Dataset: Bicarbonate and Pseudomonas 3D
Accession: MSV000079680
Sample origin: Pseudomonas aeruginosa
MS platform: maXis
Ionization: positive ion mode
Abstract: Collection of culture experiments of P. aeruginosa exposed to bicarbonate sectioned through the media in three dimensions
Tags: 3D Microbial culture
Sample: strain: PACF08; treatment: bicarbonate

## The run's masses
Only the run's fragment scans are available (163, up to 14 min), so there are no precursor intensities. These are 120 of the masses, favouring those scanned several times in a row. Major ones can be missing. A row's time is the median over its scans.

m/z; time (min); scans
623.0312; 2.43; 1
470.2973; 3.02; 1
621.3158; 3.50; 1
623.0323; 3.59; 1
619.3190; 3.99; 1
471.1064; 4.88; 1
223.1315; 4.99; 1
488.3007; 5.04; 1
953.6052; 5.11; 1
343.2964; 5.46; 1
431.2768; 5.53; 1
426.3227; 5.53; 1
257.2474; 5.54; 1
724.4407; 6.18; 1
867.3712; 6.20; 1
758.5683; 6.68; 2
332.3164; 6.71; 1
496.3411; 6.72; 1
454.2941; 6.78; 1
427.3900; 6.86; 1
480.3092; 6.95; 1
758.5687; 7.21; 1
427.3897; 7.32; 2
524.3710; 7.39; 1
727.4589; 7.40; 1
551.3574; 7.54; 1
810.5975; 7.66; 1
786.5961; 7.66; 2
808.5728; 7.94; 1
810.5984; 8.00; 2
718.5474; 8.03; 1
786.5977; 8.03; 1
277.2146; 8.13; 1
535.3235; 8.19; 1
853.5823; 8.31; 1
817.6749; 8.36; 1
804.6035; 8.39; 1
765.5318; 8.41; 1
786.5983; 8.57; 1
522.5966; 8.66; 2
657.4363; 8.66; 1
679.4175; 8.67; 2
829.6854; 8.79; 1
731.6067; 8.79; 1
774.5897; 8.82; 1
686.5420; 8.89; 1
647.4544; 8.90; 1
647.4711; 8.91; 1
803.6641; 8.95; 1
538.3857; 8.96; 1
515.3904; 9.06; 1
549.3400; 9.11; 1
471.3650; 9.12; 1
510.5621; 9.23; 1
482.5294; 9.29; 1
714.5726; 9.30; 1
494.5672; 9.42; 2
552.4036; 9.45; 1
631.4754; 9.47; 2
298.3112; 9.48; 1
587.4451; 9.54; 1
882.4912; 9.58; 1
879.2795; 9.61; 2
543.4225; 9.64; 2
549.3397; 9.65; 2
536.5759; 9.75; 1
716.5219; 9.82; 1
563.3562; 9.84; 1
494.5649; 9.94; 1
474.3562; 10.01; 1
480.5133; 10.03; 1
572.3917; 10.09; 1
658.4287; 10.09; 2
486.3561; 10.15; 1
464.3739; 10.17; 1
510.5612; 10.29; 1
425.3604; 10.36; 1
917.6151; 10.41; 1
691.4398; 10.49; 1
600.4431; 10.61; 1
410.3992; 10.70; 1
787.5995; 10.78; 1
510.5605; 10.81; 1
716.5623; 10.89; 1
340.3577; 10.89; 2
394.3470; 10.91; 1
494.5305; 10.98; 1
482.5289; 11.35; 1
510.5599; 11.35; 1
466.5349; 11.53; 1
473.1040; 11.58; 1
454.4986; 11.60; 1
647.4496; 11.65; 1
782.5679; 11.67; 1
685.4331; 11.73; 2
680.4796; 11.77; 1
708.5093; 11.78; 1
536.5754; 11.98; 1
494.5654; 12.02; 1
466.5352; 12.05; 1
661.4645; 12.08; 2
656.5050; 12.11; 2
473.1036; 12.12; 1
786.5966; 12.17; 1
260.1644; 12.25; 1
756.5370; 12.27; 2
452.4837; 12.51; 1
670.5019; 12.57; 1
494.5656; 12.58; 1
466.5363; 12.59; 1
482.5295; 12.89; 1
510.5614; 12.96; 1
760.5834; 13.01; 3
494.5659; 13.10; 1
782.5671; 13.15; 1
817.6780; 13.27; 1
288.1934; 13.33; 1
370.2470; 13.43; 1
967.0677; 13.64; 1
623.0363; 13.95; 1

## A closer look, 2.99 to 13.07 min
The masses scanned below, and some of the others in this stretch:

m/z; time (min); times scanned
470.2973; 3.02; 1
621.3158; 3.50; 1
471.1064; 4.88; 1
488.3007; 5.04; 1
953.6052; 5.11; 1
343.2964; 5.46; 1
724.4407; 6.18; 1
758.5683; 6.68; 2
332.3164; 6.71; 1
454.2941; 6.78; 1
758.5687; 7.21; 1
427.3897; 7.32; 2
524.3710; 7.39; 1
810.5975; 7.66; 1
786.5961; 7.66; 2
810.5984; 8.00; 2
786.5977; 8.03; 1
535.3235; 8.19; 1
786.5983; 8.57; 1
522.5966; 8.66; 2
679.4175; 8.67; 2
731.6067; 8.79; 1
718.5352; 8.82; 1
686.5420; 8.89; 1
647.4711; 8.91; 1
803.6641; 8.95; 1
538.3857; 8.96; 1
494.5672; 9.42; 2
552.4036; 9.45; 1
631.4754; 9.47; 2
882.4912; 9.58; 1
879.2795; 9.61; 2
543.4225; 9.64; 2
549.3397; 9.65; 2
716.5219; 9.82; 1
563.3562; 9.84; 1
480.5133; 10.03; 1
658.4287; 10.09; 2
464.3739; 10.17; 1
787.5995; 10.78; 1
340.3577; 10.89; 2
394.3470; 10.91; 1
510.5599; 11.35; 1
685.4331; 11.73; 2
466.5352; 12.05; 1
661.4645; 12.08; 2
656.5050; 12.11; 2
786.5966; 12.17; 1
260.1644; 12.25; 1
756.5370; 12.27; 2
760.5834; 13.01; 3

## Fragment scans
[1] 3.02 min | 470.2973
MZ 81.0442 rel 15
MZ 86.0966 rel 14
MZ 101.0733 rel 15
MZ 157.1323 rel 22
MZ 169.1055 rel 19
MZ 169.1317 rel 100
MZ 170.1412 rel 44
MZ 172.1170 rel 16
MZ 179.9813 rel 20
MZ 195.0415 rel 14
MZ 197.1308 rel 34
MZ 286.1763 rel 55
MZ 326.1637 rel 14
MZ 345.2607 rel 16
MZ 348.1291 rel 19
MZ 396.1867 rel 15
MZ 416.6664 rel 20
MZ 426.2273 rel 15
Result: Small ions: 86.0966 C5H12N+, 81.0442 C4H5N2+. Formula: undetermined. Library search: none.

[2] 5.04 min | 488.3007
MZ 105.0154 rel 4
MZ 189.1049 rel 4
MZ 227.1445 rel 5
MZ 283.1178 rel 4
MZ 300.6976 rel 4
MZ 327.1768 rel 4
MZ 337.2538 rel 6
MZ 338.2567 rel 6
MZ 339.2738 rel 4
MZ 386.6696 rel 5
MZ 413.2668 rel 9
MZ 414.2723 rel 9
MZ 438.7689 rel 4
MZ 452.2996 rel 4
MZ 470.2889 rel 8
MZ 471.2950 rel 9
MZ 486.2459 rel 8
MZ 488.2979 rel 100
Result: [M+Na]+ of C26H43NO6; a weak lead is glycocholic acid, CC(CCC(=O)NCC(=O)O)C1CCC2C3C(O)CC4CC(O)CCC4(C)C3CC(O)C12C or something close to it. (p = 0.52). Class: Steroids and steroid derivatives. A better scan would help confirm this.
Peak formulas, by exact mass: 488.2979: C26H43NNaO6+ precursor; 471.2950: C26H42NNaO5+•; 470.2889: C26H41NNaO5+; 414.2723: C24H39NaO4+•; 338.2567: C22H35NaO+•; 337.2538: C24H33O+; 327.1768: C15H28NaO6+; 283.1178: C14H19O6+; 227.1445: C16H19O+

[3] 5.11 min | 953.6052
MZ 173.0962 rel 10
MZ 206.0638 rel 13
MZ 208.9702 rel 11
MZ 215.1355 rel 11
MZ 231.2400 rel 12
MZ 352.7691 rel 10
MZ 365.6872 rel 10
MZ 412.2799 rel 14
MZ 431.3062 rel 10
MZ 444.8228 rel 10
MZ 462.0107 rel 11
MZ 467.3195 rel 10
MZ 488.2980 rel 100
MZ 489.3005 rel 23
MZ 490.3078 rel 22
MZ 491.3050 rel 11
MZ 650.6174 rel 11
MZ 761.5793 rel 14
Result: Elutes with scan 2, and the two masses fit one molecule, C26H43NO6, as [M+Na]+ there and [2M+Na]+ here. The ion is then C52H86N2NaO12+.
Peak formulas, by exact mass: 467.3195: C23H47O9+; 412.2799: C24H39NNaO3+; 215.1355: C8H20N2NaO3+; 206.0638: C5H13NNaO6+; 173.0962: C12H13O+

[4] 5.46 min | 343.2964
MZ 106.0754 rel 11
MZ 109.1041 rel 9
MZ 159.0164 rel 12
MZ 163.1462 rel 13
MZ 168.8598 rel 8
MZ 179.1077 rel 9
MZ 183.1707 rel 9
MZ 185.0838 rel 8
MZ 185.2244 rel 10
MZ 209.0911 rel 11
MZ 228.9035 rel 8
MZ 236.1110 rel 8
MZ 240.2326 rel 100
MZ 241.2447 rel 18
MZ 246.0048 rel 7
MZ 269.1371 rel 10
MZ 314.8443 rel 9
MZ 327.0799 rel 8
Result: Composition C19H39N2O3+; not identified further. (p = 0.97). Class: Carboxylic acids and derivatives.
Peak formulas, by exact mass: 240.2326: C15H30NO+; 179.1077: C11H15O2+

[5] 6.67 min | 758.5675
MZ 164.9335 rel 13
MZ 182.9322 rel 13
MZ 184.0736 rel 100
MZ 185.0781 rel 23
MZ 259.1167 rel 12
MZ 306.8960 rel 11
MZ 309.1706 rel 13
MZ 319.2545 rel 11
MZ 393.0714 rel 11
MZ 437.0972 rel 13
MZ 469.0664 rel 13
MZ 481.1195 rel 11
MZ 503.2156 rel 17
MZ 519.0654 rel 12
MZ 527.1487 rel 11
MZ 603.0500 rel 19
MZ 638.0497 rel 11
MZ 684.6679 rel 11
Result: [M+H]+ of PC 34:2, C42H80NO8P (rule-based lipid annotation).
Peak formulas, by exact mass: 309.1706: C17H25O5+; 184.0736: C5H15NO4P+; 182.9322: C2O8P+

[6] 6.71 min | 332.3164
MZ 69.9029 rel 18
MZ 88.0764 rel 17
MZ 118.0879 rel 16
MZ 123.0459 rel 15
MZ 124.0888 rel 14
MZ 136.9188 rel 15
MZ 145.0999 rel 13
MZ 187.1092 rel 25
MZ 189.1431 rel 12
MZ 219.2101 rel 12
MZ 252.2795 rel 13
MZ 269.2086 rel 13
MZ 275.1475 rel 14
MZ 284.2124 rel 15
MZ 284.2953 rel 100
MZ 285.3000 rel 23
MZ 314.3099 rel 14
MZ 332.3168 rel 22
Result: Tentative composition C19H42NO3+.

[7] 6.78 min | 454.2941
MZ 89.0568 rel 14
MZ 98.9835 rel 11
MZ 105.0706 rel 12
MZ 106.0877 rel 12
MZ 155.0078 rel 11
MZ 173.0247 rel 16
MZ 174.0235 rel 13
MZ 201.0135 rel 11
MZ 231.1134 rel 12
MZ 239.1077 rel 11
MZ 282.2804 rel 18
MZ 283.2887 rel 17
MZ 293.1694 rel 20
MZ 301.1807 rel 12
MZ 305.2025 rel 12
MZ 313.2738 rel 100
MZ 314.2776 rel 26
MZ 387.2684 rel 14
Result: lysophosphatidylethanolamine; LPE 16:0; C21H44NO7P; [M+H]+.
Peak formulas, by exact mass: 313.2738: C19H37O3+; 282.2804: C18H36NO+; 231.1134: C11H20O3P+; 105.0706: C8H9+; 98.9835: H4O4P+

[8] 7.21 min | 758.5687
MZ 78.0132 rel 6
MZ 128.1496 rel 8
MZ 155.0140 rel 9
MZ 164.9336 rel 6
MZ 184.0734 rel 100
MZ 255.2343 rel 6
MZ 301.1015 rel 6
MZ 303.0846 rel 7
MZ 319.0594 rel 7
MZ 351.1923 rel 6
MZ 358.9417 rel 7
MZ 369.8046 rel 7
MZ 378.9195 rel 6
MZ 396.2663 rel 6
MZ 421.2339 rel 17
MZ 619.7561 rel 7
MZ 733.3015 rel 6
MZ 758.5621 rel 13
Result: phosphatidylcholine; PC 34:2; C42H80NO8P; [M+H]+. Sum composition; the individual chains are not resolved.
Peak formulas, by exact mass: 758.5621: C42H81NO8P+ precursor; 421.2339: C20H38O7P+; 184.0734: C5H15NO4P+

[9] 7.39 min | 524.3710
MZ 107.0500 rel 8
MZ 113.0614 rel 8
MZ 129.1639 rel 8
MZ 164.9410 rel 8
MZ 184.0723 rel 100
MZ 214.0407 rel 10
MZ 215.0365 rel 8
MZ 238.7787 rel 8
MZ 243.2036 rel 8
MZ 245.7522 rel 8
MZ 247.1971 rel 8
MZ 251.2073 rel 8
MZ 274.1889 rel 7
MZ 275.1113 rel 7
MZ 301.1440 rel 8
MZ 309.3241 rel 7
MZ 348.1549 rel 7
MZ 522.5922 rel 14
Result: [M+H]+ of LPC 18:0, C26H54NO7P (rule-based lipid annotation).
Peak formulas, by exact mass: 184.0723: C5H15NO4P+; 129.1639: C9H21+; 107.0500: C7H7O+

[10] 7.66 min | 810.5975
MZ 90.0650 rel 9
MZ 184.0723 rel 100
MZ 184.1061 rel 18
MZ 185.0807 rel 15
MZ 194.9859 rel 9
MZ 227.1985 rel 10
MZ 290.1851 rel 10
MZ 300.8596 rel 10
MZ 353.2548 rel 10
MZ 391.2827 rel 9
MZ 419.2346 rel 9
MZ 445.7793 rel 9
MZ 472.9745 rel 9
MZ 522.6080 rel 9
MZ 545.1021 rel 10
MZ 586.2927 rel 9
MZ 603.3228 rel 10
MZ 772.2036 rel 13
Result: Lipid: PC 38:4 (C46H84NO8P, [M+H]+).
Peak formulas, by exact mass: 391.2827: C24H39O4+; 290.1851: C18H26O3+•; 227.1985: C14H27O2+; 185.0807: C9H13O4+; 184.0723: C5H15NO4P+

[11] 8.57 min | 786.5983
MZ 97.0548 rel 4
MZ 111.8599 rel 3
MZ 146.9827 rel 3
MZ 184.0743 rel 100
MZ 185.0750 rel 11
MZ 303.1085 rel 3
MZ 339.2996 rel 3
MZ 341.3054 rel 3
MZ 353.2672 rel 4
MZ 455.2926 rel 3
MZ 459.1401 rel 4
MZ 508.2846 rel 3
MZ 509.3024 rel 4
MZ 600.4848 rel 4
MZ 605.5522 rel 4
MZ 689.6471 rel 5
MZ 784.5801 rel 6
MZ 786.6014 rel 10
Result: Composition C44H85NO8P+; not identified further. (p = 1.00) Class: Glycerophospholipids.

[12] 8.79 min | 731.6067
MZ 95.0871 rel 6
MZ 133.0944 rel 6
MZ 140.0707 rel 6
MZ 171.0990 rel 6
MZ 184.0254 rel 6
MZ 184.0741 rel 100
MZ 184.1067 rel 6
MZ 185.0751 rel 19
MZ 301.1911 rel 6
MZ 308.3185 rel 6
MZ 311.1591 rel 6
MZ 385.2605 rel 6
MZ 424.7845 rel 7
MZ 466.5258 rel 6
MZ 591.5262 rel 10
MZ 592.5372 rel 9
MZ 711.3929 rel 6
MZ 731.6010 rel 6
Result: sphingomyelin; SM 36:1;O2; C41H83N2O6P; [M+H]+.
Peak formulas, by exact mass: 731.6010: C41H84N2O6P+ precursor; 592.5372: C34H75NO4P+; 140.0707: C7H10NO2+

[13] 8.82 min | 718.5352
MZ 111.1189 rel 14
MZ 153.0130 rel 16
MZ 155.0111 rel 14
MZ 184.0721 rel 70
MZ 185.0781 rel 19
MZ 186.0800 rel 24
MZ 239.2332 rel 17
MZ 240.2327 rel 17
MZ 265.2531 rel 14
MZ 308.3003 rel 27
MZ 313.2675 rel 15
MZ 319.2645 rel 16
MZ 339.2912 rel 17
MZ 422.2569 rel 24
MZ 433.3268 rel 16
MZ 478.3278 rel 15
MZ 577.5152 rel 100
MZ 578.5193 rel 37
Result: Composition C39H77NO8P+; not identified further. (p = 0.97). Class: Glycerophospholipids.
Peak formulas, by exact mass: 577.5152: C37H69O4+; 478.3278: C24H49NO6P+; 319.2645: C21H35O2+; 265.2531: C18H33O+; 240.2327: C15H30NO+; 184.0721: C5H15NO4P+; 155.0111: C3H8O5P+

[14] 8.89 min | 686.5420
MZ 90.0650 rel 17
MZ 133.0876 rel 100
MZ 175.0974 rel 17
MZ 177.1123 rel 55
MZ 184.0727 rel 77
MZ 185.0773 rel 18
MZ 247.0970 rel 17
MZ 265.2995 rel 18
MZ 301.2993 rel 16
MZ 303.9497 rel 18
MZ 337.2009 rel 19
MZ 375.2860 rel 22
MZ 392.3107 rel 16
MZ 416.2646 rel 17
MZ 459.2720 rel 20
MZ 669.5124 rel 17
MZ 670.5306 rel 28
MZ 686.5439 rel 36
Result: Neutral losses: NH3 to 669.5124. Formula: undetermined. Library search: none.

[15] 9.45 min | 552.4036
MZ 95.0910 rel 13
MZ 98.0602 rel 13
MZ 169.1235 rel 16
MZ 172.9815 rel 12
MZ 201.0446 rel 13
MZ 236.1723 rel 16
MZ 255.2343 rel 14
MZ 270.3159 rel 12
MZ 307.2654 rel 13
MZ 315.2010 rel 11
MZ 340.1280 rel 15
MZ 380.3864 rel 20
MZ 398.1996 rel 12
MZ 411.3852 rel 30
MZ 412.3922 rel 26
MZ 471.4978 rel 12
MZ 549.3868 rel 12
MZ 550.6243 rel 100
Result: Lipid: LPE 23:0 (C28H58NO7P, [M+H]+).
Peak formulas, by exact mass: 411.3852: C26H51O3+; 380.3864: C25H50NO+; 270.3159: C18H40N+; 98.0602: C5H8NO+

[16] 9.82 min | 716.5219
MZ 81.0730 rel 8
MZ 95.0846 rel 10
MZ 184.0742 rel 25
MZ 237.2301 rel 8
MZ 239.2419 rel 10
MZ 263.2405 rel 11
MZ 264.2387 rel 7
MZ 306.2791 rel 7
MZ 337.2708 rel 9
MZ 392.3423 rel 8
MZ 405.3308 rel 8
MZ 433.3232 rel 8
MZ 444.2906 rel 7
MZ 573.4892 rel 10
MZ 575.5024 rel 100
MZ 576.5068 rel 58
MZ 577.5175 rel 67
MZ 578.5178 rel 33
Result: Composition C39H75NO8P+; not identified further. (p = 0.98). Class: Glycerophospholipids.
Peak formulas, by exact mass: 577.5175: C37H69O4+; 576.5068: C33H71NO4P+; 575.5024: C37H67O4+; 573.4892: C37H65O4+; 337.2708: C21H37O3+; 306.2791: C20H36NO+; 95.0846: C7H11+

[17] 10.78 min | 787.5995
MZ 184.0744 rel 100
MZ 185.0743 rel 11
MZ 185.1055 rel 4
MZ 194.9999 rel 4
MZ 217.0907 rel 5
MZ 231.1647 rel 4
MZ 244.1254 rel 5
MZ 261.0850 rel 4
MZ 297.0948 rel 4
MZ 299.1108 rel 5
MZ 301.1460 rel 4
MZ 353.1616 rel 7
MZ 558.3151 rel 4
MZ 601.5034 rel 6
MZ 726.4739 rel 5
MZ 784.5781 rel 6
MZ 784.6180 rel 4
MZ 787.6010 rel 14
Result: Tentative composition C43H84N2O8P+. (p = 0.74). Class: Glycerophospholipids.
Peak formulas, by exact mass: 787.6010: C43H84N2O8P+ precursor; 185.1055: C5H18N2O3P+

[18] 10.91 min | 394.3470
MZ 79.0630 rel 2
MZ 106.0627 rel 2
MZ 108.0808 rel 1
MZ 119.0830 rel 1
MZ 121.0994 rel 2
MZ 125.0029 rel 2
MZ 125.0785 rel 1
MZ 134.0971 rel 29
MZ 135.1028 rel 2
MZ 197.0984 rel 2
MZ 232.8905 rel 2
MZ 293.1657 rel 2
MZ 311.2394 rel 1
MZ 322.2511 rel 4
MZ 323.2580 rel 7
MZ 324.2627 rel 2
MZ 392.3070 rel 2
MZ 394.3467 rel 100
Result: Ion C28H44N+, likely [M+H]+ of C28H43N; structure open. (p = 0.99). Class: Benzene and substituted derivatives.
Peak formulas, by exact mass: 394.3467: C28H44N+ precursor; 323.2580: C23H33N+•; 322.2511: C23H32N+; 134.0971: C9H12N+; 108.0808: C7H10N+

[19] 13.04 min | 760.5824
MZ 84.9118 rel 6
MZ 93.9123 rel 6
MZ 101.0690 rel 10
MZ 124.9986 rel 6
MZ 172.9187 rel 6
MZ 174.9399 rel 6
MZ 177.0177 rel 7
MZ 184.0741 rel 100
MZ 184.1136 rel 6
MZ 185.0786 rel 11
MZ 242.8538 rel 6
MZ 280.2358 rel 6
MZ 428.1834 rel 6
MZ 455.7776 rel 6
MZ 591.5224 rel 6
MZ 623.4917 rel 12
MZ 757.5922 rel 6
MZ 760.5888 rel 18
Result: Lipid: PC 34:1 (C42H82NO8P, [M+H]+).
Peak formulas, by exact mass: 760.5888: C42H83NO8P+ precursor; 177.0177: C9H5O4+; 124.9986: C2H6O4P+

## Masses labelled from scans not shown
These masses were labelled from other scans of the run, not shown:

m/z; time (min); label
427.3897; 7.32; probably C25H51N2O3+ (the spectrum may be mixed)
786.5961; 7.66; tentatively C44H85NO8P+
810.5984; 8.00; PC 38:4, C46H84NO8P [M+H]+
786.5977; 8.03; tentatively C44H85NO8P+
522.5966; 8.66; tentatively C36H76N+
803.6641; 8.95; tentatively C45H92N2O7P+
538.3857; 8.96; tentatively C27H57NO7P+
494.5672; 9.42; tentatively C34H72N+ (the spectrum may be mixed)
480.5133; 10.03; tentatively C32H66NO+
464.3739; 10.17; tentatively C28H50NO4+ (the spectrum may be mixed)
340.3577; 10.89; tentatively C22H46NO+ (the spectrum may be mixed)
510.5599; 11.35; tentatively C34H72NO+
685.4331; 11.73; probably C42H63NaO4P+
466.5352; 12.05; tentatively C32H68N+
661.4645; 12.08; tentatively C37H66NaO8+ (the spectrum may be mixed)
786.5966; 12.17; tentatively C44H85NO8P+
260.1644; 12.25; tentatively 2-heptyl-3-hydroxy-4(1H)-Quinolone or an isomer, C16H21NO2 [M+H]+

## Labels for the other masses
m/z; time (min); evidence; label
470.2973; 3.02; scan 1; not assigned
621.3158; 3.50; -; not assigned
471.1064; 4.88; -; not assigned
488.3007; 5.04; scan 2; tentatively glycocholic acid or an isomer, C26H43NO6 [M+Na]+
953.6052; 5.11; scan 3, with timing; probably [2M+Na]+ of the molecule that gives 488.3007 (tentatively glycocholic acid or an isomer)
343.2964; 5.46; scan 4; C19H39N2O3+
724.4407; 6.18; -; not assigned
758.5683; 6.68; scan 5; PC 34:2, C42H80NO8P [M+H]+
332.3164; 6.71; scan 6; tentatively C19H42NO3+
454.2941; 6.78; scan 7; LPE 16:0, C21H44NO7P [M+H]+
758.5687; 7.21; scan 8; PC 34:2, C42H80NO8P [M+H]+
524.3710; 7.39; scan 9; LPC 18:0, C26H54NO7P [M+H]+
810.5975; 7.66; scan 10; PC 38:4, C46H84NO8P [M+H]+
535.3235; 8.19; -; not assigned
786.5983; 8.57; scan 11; C44H85NO8P+
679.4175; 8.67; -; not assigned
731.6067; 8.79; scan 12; SM 36:1;O2, C41H83N2O6P [M+H]+
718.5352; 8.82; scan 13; C39H77NO8P+
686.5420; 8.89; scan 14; not assigned
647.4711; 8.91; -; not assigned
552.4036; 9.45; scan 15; LPE 23:0, C28H58NO7P [M+H]+
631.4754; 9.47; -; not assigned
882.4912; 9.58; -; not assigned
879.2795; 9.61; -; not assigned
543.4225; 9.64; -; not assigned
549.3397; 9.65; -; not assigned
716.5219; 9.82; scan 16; C39H75NO8P+
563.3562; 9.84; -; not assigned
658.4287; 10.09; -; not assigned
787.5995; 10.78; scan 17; tentatively C43H84N2O8P+
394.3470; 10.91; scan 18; probably C28H43N [M+H]+
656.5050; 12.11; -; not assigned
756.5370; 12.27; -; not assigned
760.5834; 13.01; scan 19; PC 34:1, C42H82NO8P [M+H]+

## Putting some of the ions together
- At 5.04 min, 2 masses probably come from one molecule, tentatively glycocholic acid or an isomer (C26H43NO6): 488.3007 [M+Na]+ and 953.6052 [2M+Na]+.